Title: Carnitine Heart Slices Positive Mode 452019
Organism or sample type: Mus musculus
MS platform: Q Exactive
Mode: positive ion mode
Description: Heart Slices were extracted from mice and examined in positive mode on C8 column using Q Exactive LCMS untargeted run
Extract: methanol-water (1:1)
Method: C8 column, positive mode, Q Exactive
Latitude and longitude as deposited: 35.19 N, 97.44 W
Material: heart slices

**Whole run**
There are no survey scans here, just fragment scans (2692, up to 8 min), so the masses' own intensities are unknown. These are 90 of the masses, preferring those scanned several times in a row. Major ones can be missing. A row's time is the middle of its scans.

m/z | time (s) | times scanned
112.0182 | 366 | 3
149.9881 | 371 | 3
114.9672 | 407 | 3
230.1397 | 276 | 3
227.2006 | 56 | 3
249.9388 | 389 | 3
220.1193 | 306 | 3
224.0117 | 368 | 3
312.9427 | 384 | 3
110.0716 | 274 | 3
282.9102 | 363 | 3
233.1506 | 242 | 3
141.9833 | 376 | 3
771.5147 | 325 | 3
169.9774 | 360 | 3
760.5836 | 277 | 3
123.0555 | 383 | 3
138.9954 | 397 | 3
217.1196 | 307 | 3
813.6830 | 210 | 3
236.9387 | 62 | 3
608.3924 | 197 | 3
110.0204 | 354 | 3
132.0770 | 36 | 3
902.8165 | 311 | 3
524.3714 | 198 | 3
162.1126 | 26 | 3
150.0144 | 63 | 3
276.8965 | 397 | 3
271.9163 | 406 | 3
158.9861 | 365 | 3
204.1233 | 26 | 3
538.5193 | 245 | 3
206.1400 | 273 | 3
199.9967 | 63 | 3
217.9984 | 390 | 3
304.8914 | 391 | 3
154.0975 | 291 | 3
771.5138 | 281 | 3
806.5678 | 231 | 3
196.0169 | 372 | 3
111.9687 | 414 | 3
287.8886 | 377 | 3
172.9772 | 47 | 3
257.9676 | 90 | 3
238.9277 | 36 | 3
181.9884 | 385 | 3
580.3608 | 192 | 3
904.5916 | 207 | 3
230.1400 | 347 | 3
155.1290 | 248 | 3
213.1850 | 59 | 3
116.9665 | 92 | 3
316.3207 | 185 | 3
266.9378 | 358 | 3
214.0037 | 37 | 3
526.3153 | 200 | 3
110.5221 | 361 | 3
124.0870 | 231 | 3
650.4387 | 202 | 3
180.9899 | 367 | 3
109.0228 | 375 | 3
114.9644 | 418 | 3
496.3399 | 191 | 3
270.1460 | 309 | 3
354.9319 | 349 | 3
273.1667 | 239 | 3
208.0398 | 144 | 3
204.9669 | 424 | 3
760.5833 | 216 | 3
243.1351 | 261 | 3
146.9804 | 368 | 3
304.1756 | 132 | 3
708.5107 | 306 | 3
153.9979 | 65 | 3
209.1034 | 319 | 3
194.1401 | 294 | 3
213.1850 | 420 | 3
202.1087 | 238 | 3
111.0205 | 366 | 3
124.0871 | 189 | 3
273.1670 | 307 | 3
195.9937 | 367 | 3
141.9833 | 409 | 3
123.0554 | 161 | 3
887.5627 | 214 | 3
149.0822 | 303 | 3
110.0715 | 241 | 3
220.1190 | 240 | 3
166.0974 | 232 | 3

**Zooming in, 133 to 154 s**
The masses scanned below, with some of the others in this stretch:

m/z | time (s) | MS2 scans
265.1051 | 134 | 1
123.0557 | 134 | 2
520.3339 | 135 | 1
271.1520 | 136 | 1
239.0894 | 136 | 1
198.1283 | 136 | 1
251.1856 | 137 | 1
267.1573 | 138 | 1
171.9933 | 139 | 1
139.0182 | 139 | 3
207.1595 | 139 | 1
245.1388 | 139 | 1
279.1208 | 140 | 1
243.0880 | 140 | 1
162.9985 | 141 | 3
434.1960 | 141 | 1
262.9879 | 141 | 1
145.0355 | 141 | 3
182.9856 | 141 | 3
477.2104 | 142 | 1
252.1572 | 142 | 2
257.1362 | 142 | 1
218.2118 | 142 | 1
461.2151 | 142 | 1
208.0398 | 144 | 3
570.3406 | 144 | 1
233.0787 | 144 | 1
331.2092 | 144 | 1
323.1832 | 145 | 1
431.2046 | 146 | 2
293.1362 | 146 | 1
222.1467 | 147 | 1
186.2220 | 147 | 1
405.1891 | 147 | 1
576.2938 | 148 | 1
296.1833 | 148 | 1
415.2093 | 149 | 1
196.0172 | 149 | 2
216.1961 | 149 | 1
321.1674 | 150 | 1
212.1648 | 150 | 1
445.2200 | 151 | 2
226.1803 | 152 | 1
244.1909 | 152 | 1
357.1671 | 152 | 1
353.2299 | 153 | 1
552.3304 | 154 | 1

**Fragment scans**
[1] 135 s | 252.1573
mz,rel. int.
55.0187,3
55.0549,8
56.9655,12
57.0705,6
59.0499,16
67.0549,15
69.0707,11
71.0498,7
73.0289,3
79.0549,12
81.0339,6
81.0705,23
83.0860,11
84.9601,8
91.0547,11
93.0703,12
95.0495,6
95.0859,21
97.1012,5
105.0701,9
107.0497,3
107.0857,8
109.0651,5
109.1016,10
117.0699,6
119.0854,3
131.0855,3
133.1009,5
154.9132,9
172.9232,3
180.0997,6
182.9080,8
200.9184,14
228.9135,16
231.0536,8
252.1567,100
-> Ion formula probably C12H23NNaO3+. Another ion of the same compound would help confirm this. Confidence 0.74.
Annotated peaks:
- 252.1567 = C12H23NNaO3+ precursor
- 180.0997 = C8H15NNaO2+ loss of C4H8O
- 133.1009 = C10H13+
- 131.0855 = C10H11+
- 119.0854 = C9H11+
- 117.0699 = C9H9+
- 109.1016 = C8H13+
- 109.0651 = C7H9O+
- 107.0857 = C8H11+
- 107.0497 = C7H7O+
- 105.0701 = C8H9+
- 97.1012 = C7H13+
- 95.0859 = C7H11+
- 95.0495 = C6H7O+
- 93.0703 = C7H9+
- 91.0547 = C7H7+
- 83.0860 = C6H11+
- 81.0705 = C6H9+
- 81.0339 = C5H5O+
- 79.0549 = C6H7+
- 73.0289 = C3H5O2+
- 71.0498 = C4H7O+
- 69.0707 = C5H9+
- 67.0549 = C5H7+
- 59.0499 = C3H7O+
- 57.0705 = C4H9+
- 55.0549 = C4H7+
- 55.0187 = C3H3O+

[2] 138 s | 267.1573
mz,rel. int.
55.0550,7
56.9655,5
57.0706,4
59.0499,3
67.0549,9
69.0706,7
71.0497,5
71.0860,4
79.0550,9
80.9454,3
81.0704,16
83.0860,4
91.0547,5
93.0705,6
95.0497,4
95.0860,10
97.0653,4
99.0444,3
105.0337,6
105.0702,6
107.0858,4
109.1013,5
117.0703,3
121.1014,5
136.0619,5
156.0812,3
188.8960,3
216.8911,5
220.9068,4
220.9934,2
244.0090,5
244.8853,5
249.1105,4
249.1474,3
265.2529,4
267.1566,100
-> Ion formula probably C13H24NaO4+. This scan alone may not settle the call. Confidence 0.71.
Annotated peaks:
- 267.1566 = C13H24NaO4+ precursor
- 249.1474 = C13H22NaO3+ loss of H2O
- 121.1014 = C9H13+
- 117.0703 = C9H9+
- 109.1013 = C8H13+
- 107.0858 = C8H11+
- 105.0702 = C8H9+
- 105.0337 = C7H5O+
- 99.0444 = C5H7O2+
- 97.0653 = C6H9O+
- 95.0860 = C7H11+
- 95.0497 = C6H7O+
- 93.0705 = C7H9+
- 91.0547 = C7H7+
- 83.0860 = C6H11+
- 81.0704 = C6H9+
- 79.0550 = C6H7+
- 71.0860 = C5H11+
- 71.0497 = C4H7O+
- 69.0706 = C5H9+
- 67.0549 = C5H7+
- 59.0499 = C3H7O+
- 57.0706 = C4H9+
- 55.0550 = C4H7+

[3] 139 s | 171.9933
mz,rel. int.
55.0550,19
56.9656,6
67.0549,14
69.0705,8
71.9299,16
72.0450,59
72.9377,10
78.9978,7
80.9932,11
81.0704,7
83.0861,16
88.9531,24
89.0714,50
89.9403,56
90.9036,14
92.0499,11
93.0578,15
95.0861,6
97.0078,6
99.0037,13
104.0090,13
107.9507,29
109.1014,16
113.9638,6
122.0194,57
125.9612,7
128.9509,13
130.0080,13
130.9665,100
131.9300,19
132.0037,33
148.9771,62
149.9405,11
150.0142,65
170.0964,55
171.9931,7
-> Likely inorganic or metal-containing ion. Confidence 0.80.

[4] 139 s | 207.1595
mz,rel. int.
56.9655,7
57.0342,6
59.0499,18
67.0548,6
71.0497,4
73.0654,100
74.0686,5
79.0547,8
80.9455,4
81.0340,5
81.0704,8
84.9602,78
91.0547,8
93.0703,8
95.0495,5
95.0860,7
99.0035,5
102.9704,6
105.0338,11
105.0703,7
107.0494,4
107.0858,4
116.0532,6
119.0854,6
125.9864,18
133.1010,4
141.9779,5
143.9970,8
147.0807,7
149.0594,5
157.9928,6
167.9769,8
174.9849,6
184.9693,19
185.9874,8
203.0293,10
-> C10H23O4+; most likely C10H22O4 as [M+H]+. No structure assigned.

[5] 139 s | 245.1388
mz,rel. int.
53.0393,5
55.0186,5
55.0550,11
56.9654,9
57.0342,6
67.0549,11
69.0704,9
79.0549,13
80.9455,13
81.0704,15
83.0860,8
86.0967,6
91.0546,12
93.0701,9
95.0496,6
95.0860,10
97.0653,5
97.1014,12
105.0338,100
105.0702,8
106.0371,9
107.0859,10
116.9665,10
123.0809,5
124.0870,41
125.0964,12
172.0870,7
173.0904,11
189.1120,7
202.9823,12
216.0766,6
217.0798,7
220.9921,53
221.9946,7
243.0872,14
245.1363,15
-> Ion formula probably C12H21O5+. This scan alone may not settle the call. Confidence 0.81.
Annotated peaks:
- 245.1363 = C12H21O5+ precursor
- 189.1120 = C9H17O4+ loss of C3H4O
- 125.0964 = C8H13O+
- 123.0809 = C8H11O+
- 107.0859 = C8H11+
- 105.0702 = C8H9+
- 105.0338 = C7H5O+
- 97.1014 = C7H13+
- 97.0653 = C6H9O+
- 95.0860 = C7H11+
- 95.0496 = C6H7O+
- 93.0701 = C7H9+
- 91.0546 = C7H7+
- 83.0860 = C6H11+
- 81.0704 = C6H9+
- 79.0549 = C6H7+
- 69.0704 = C5H9+
- 67.0549 = C5H7+
- 57.0342 = C3H5O+
- 55.0550 = C4H7+
- 55.0186 = C3H3O+
- 53.0393 = C4H5+

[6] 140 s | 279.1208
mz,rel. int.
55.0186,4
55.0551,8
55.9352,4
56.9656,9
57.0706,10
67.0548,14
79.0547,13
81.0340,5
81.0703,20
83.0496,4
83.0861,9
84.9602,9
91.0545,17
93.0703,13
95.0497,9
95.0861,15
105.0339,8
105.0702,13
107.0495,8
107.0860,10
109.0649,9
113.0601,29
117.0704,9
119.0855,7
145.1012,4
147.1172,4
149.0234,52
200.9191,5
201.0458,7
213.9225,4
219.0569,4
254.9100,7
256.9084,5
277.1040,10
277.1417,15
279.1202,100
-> Ion formula probably C13H20NaO5+. Another ion of the same compound would help confirm this. Confidence 0.80.
Annotated peaks:
- 279.1202 = C13H20NaO5+ precursor
- 149.0234 = C8H5O3+
- 147.1172 = C11H15+
- 145.1012 = C11H13+
- 119.0855 = C9H11+
- 117.0704 = C9H9+
- 113.0601 = C6H9O2+
- 109.0649 = C7H9O+
- 107.0860 = C8H11+
- 107.0495 = C7H7O+
- 105.0702 = C8H9+
- 105.0339 = C7H5O+
- 95.0861 = C7H11+
- 95.0497 = C6H7O+
- 93.0703 = C7H9+
- 91.0545 = C7H7+
- 83.0861 = C6H11+
- 83.0496 = C5H7O+
- 81.0703 = C6H9+
- 81.0340 = C5H5O+
- 79.0547 = C6H7+
- 67.0548 = C5H7+
- 57.0706 = C4H9+
- 55.0551 = C4H7+
- 55.0186 = C3H3O+

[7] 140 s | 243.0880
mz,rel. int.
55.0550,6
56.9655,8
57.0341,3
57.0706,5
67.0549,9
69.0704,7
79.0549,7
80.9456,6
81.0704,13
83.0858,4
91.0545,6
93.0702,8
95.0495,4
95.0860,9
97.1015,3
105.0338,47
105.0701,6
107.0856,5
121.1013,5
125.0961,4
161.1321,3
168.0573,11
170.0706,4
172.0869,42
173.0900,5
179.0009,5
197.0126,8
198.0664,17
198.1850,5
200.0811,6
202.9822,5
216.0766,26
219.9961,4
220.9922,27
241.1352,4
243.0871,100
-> [M+H]+ of C12H10N4O2, probably lumichrome, Cc1cc2nc3[nH]c(=O)[nH]c(=O)c3nc2cc1C. Confidence 0.82. Class: Pteridines and derivatives.
Annotated peaks:
- 243.0871 = C12H11N4O2+ precursor
- 216.0766 = C11H10N3O2+ loss of HCN
- 198.0664 = C11H8N3O+ loss of CH3NO
- 172.0869 = C10H10N3+ loss of C2HNO2
- 105.0701 = C8H9+
- 105.0338 = C7H5O+
- 95.0495 = C6H7O+
- 91.0545 = C7H7+
- 79.0549 = C6H7+
- 67.0549 = C5H7+
- 57.0341 = C3H5O+
- 55.0550 = C4H7+
Candidates for C12H10N4O2 [M+H]+, with the chance of each:
- 82% lumichrome, Cc1cc2nc3[nH]c(=O)[nH]c(=O)c3nc2cc1C
- 4% 6,9-dimethyl-1H-benzo[g]pteridine-2,4-dione, Cc1ccc(C)c2nc3c(=O)[nH]c(=O)[nH]c3nc12
- 14% none of these

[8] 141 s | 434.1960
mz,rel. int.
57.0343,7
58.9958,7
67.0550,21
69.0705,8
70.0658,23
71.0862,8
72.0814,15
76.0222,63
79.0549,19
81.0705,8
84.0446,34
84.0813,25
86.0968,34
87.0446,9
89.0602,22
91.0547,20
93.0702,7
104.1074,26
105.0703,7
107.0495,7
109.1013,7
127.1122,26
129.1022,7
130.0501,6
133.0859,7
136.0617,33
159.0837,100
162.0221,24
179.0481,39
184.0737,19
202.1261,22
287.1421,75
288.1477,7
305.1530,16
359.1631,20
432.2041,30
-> C18H32N3O7S+; most likely C18H31N3O7S as [M+H]+. No structure assigned. Confidence 0.90.
Annotated peaks:
- 305.1530 = C13H25N2O4S+
- 202.1261 = C10H20NOS+
- 162.0221 = C5H8NO3S+
- 159.0837 = C8H15OS+
- 136.0617 = C4H10NO4+
- 133.0859 = C6H13O3+
- 130.0501 = C5H8NO3+
- 129.1022 = C6H13N2O+
- 127.1122 = C8H15O+
- 109.1013 = C8H13+
- 107.0495 = C7H7O+
- 105.0703 = C8H9+
- 104.1074 = C5H14NO+
- 93.0702 = C7H9+
- 91.0547 = C7H7+
- 89.0602 = C4H9O2+
- 87.0446 = C4H7O2+
- 86.0968 = C5H12N+
- 84.0813 = C5H10N+
- 84.0446 = C4H6NO+
- 81.0705 = C6H9+
- 79.0549 = C6H7+
- 76.0222 = C2H6NS+
- 72.0814 = C4H10N+
- 71.0862 = C5H11+
- 70.0658 = C4H8N+
- 69.0705 = C5H9+
- 67.0550 = C5H7+
- 58.9958 = C2H3S+
- 57.0343 = C3H5O+
Candidates for C18H31N3O7S [M+H]+, with the chance of each:
- 22% CCCCCC(=O)CCSCC(NC(=O)CCC(N)C(=O)O)C(=O)NCC(=O)O (in silico)
- 78% none of these

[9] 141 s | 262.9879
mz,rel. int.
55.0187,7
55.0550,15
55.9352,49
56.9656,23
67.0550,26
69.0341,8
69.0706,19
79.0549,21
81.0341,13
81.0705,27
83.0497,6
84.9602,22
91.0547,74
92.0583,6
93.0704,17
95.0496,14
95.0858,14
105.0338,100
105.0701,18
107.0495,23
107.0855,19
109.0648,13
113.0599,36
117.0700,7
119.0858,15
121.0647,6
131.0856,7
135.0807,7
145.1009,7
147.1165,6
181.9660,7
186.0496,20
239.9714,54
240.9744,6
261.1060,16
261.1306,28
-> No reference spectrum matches. Formula: undetermined. Low-mass fragments fit 107.0495 C7H7O+, 95.0496 C6H7O+, 81.0341 C5H5O+, 79.0549 C6H7+, 69.0341 C4H5O+, 55.0550 C4H7+.

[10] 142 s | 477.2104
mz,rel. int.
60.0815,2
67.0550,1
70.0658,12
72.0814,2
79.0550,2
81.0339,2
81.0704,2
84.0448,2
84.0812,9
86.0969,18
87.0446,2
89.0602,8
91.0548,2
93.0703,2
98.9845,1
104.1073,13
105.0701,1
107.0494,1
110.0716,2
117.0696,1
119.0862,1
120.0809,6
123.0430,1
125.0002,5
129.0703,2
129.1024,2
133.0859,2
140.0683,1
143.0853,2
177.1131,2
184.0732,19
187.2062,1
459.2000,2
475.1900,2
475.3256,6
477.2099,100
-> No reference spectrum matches. Formula: undetermined. Low-mass fragments fit 129.1024 C6H13N2O+, 129.0703 C10H9+, 120.0809 C8H10N+, 119.0862 C9H11+, 117.0696 C9H9+, 110.0716 C5H8N3+, 107.0494 C7H7O+, 105.0701 C8H9+, 104.1073 C5H14NO+, 93.0703 C7H9+, 91.0548 C7H7+, 89.0602 C4H9O2+, 87.0446 C4H7O2+, 86.0969 C5H12N+, 84.0812 C5H10N+, 84.0448 C4H6NO+, 81.0704 C6H9+, 81.0339 C5H5O+, 79.0550 C6H7+, 72.0814 C4H10N+, 70.0658 C4H8N+, 67.0550 C5H7+, 60.0815 C3H10N+. Possible markers: 120.0809 (phenylalanine immonium), 104.1073 (choline), 89.0602 (polyethylene glycol unit).

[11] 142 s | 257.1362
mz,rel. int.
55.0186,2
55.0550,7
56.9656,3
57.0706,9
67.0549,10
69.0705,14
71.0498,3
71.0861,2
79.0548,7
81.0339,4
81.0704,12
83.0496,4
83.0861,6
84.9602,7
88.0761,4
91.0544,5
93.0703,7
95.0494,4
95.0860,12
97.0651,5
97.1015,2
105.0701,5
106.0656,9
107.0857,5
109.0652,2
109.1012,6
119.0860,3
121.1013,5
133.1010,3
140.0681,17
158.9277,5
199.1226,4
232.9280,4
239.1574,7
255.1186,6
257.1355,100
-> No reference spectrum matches. Formula: undetermined. Low-mass fragments fit 133.1010 C10H13+, 121.1013 C9H13+, 119.0860 C9H11+, 107.0857 C8H11+, 106.0656 C7H8N+, 105.0701 C8H9+, 97.1015 C7H13+, 95.0860 C7H11+, 93.0703 C7H9+, 91.0544 C7H7+, 88.0761 C4H10NO+, 83.0861 C6H11+, 81.0704 C6H9+, 79.0548 C6H7+, 71.0861 C5H11+, 71.0498 C4H7O+, 69.0705 C5H9+, 67.0549 C5H7+, 57.0706 C4H9+, 55.0550 C4H7+, 55.0186 C3H3O+. Possible markers: 91.0544 (benzyl or tropylium).

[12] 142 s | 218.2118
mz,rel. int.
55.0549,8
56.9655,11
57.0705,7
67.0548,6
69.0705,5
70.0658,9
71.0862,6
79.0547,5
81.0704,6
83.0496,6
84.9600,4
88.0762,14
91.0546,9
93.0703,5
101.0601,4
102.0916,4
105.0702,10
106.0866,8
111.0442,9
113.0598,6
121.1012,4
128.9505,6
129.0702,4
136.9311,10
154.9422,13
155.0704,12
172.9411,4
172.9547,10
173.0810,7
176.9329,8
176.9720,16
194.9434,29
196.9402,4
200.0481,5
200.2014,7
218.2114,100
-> The ion is C12H28NO2+.

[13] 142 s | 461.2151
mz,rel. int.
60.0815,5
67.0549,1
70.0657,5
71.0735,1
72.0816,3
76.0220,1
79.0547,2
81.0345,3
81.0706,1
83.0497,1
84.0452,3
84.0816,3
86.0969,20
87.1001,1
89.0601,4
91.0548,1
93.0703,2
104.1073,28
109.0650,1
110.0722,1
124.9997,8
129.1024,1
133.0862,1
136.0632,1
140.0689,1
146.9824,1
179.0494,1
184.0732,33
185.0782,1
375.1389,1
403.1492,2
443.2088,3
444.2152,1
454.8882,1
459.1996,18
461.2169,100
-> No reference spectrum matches. Formula: undetermined. Low-mass fragments fit 104.1073 C5H14NO+, 89.0601 C4H9O2+, 86.0969 C5H12N+, 84.0816 C5H10N+, 84.0452 C4H6NO+, 72.0816 C4H10N+, 70.0657 C4H8N+, 60.0815 C3H10N+. Possible markers: 104.1073 (choline).

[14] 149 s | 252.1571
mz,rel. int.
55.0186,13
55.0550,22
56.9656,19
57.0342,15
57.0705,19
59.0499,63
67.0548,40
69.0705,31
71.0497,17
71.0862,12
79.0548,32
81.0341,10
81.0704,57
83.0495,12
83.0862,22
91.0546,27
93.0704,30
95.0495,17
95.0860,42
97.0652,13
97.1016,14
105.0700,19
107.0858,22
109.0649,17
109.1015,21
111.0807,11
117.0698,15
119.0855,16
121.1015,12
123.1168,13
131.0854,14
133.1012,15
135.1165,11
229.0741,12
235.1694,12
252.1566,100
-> The ion is C12H23NNaO3+. Another ion of the same compound would help confirm this. Confidence 0.97.
Annotated peaks:
- 252.1566 = C12H23NNaO3+ precursor
- 135.1165 = C10H15+
- 133.1012 = C10H13+
- 131.0854 = C10H11+
- 123.1168 = C9H15+
- 121.1015 = C9H13+
- 119.0855 = C9H11+
- 117.0698 = C9H9+
- 111.0807 = C7H11O+
- 109.1015 = C8H13+
- 109.0649 = C7H9O+
- 107.0858 = C8H11+
- 105.0700 = C8H9+
- 97.1016 = C7H13+
- 97.0652 = C6H9O+
- 95.0860 = C7H11+
- 95.0495 = C6H7O+
- 93.0704 = C7H9+
- 91.0546 = C7H7+
- 83.0862 = C6H11+
- 83.0495 = C5H7O+
- 81.0704 = C6H9+
- 81.0341 = C5H5O+
- 79.0548 = C6H7+
- 71.0862 = C5H11+
- 71.0497 = C4H7O+
- 69.0705 = C5H9+
- 67.0548 = C5H7+
- 59.0499 = C3H7O+
- 57.0705 = C4H9+
- 57.0342 = C3H5O+
- 55.0550 = C4H7+
- 55.0186 = C3H3O+

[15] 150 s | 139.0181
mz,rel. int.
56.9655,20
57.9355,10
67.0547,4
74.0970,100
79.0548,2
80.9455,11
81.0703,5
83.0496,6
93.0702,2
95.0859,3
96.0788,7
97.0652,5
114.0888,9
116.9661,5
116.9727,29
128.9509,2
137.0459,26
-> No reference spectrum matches. Formula: undetermined.

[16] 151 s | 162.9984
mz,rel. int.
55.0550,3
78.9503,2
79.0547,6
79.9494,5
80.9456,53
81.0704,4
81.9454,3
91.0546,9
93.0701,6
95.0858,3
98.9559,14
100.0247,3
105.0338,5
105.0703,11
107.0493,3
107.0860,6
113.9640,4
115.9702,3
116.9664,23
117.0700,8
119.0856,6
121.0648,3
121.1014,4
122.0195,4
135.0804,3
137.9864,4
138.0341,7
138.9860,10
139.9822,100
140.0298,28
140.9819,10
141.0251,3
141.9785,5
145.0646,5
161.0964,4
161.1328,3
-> Likely inorganic or metal-containing ion. This scan alone may not settle the call. Confidence 0.77.

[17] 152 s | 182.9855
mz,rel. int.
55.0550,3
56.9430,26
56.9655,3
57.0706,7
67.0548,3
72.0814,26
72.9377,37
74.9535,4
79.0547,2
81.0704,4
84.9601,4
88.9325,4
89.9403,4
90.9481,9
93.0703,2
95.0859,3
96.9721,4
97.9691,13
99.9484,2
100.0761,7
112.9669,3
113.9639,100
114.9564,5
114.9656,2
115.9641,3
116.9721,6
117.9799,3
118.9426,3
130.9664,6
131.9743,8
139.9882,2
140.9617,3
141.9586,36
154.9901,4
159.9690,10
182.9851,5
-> Likely inorganic or metal-containing ion. Confidence 0.80.

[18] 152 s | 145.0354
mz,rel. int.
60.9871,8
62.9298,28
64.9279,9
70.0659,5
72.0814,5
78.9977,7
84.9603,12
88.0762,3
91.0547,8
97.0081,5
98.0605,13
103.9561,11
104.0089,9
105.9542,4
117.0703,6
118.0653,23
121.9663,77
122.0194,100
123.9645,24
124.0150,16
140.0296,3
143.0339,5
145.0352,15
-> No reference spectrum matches. Formula: undetermined.

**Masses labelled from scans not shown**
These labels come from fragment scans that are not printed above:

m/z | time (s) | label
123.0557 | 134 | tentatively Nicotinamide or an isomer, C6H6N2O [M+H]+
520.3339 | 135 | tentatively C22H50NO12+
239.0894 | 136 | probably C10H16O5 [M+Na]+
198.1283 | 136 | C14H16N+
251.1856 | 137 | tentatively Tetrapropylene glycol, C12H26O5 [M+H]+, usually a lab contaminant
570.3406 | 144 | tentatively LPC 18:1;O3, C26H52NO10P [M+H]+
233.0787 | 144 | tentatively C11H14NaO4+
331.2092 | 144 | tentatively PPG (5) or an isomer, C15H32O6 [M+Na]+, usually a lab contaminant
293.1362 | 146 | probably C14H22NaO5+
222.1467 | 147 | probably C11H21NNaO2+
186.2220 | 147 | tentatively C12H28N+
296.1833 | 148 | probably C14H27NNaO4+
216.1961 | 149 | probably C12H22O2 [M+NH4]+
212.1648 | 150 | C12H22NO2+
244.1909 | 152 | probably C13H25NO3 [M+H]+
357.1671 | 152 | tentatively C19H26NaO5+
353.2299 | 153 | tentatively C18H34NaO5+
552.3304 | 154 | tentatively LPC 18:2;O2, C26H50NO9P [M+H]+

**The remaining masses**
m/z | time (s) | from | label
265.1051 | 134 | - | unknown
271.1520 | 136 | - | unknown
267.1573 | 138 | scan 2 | tentatively C13H24NaO4+
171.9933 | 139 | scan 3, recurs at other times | probably an inorganic or metal-containing ion (perhaps background, or a peak's tail)
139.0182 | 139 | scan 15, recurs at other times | unknown (perhaps background, or a peak's tail)
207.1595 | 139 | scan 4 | probably C10H22O4 [M+H]+
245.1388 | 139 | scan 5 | tentatively C12H21O5+
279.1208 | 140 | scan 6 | tentatively C13H20NaO5+
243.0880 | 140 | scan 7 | likely lumichrome, C12H10N4O2 [M+H]+
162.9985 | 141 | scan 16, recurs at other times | probably an inorganic or metal-containing ion (perhaps background, or a peak's tail)
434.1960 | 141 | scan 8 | probably C18H31N3O7S [M+H]+
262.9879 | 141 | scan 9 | unknown
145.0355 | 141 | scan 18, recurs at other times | unknown (perhaps background, or a peak's tail)
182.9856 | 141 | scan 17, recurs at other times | probably an inorganic or metal-containing ion (perhaps background, or a peak's tail)
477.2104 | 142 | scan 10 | unknown
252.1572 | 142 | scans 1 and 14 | tentatively C12H23NNaO3+
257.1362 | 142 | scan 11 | unknown
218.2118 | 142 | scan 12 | probably C12H28NO2+
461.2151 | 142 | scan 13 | unknown
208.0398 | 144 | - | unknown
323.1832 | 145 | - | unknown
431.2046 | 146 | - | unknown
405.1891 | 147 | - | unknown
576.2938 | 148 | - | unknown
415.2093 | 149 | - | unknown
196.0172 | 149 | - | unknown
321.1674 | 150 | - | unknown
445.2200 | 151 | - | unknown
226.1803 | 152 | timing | probably [M+H-H2O]+ of the molecule that gives 244.1909 (C13H25NO3)

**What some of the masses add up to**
- At 152 s, 2 masses probably come from one molecule, C13H25NO3: 244.1909 [M+H]+ and 226.1803 [M+H-H2O]+.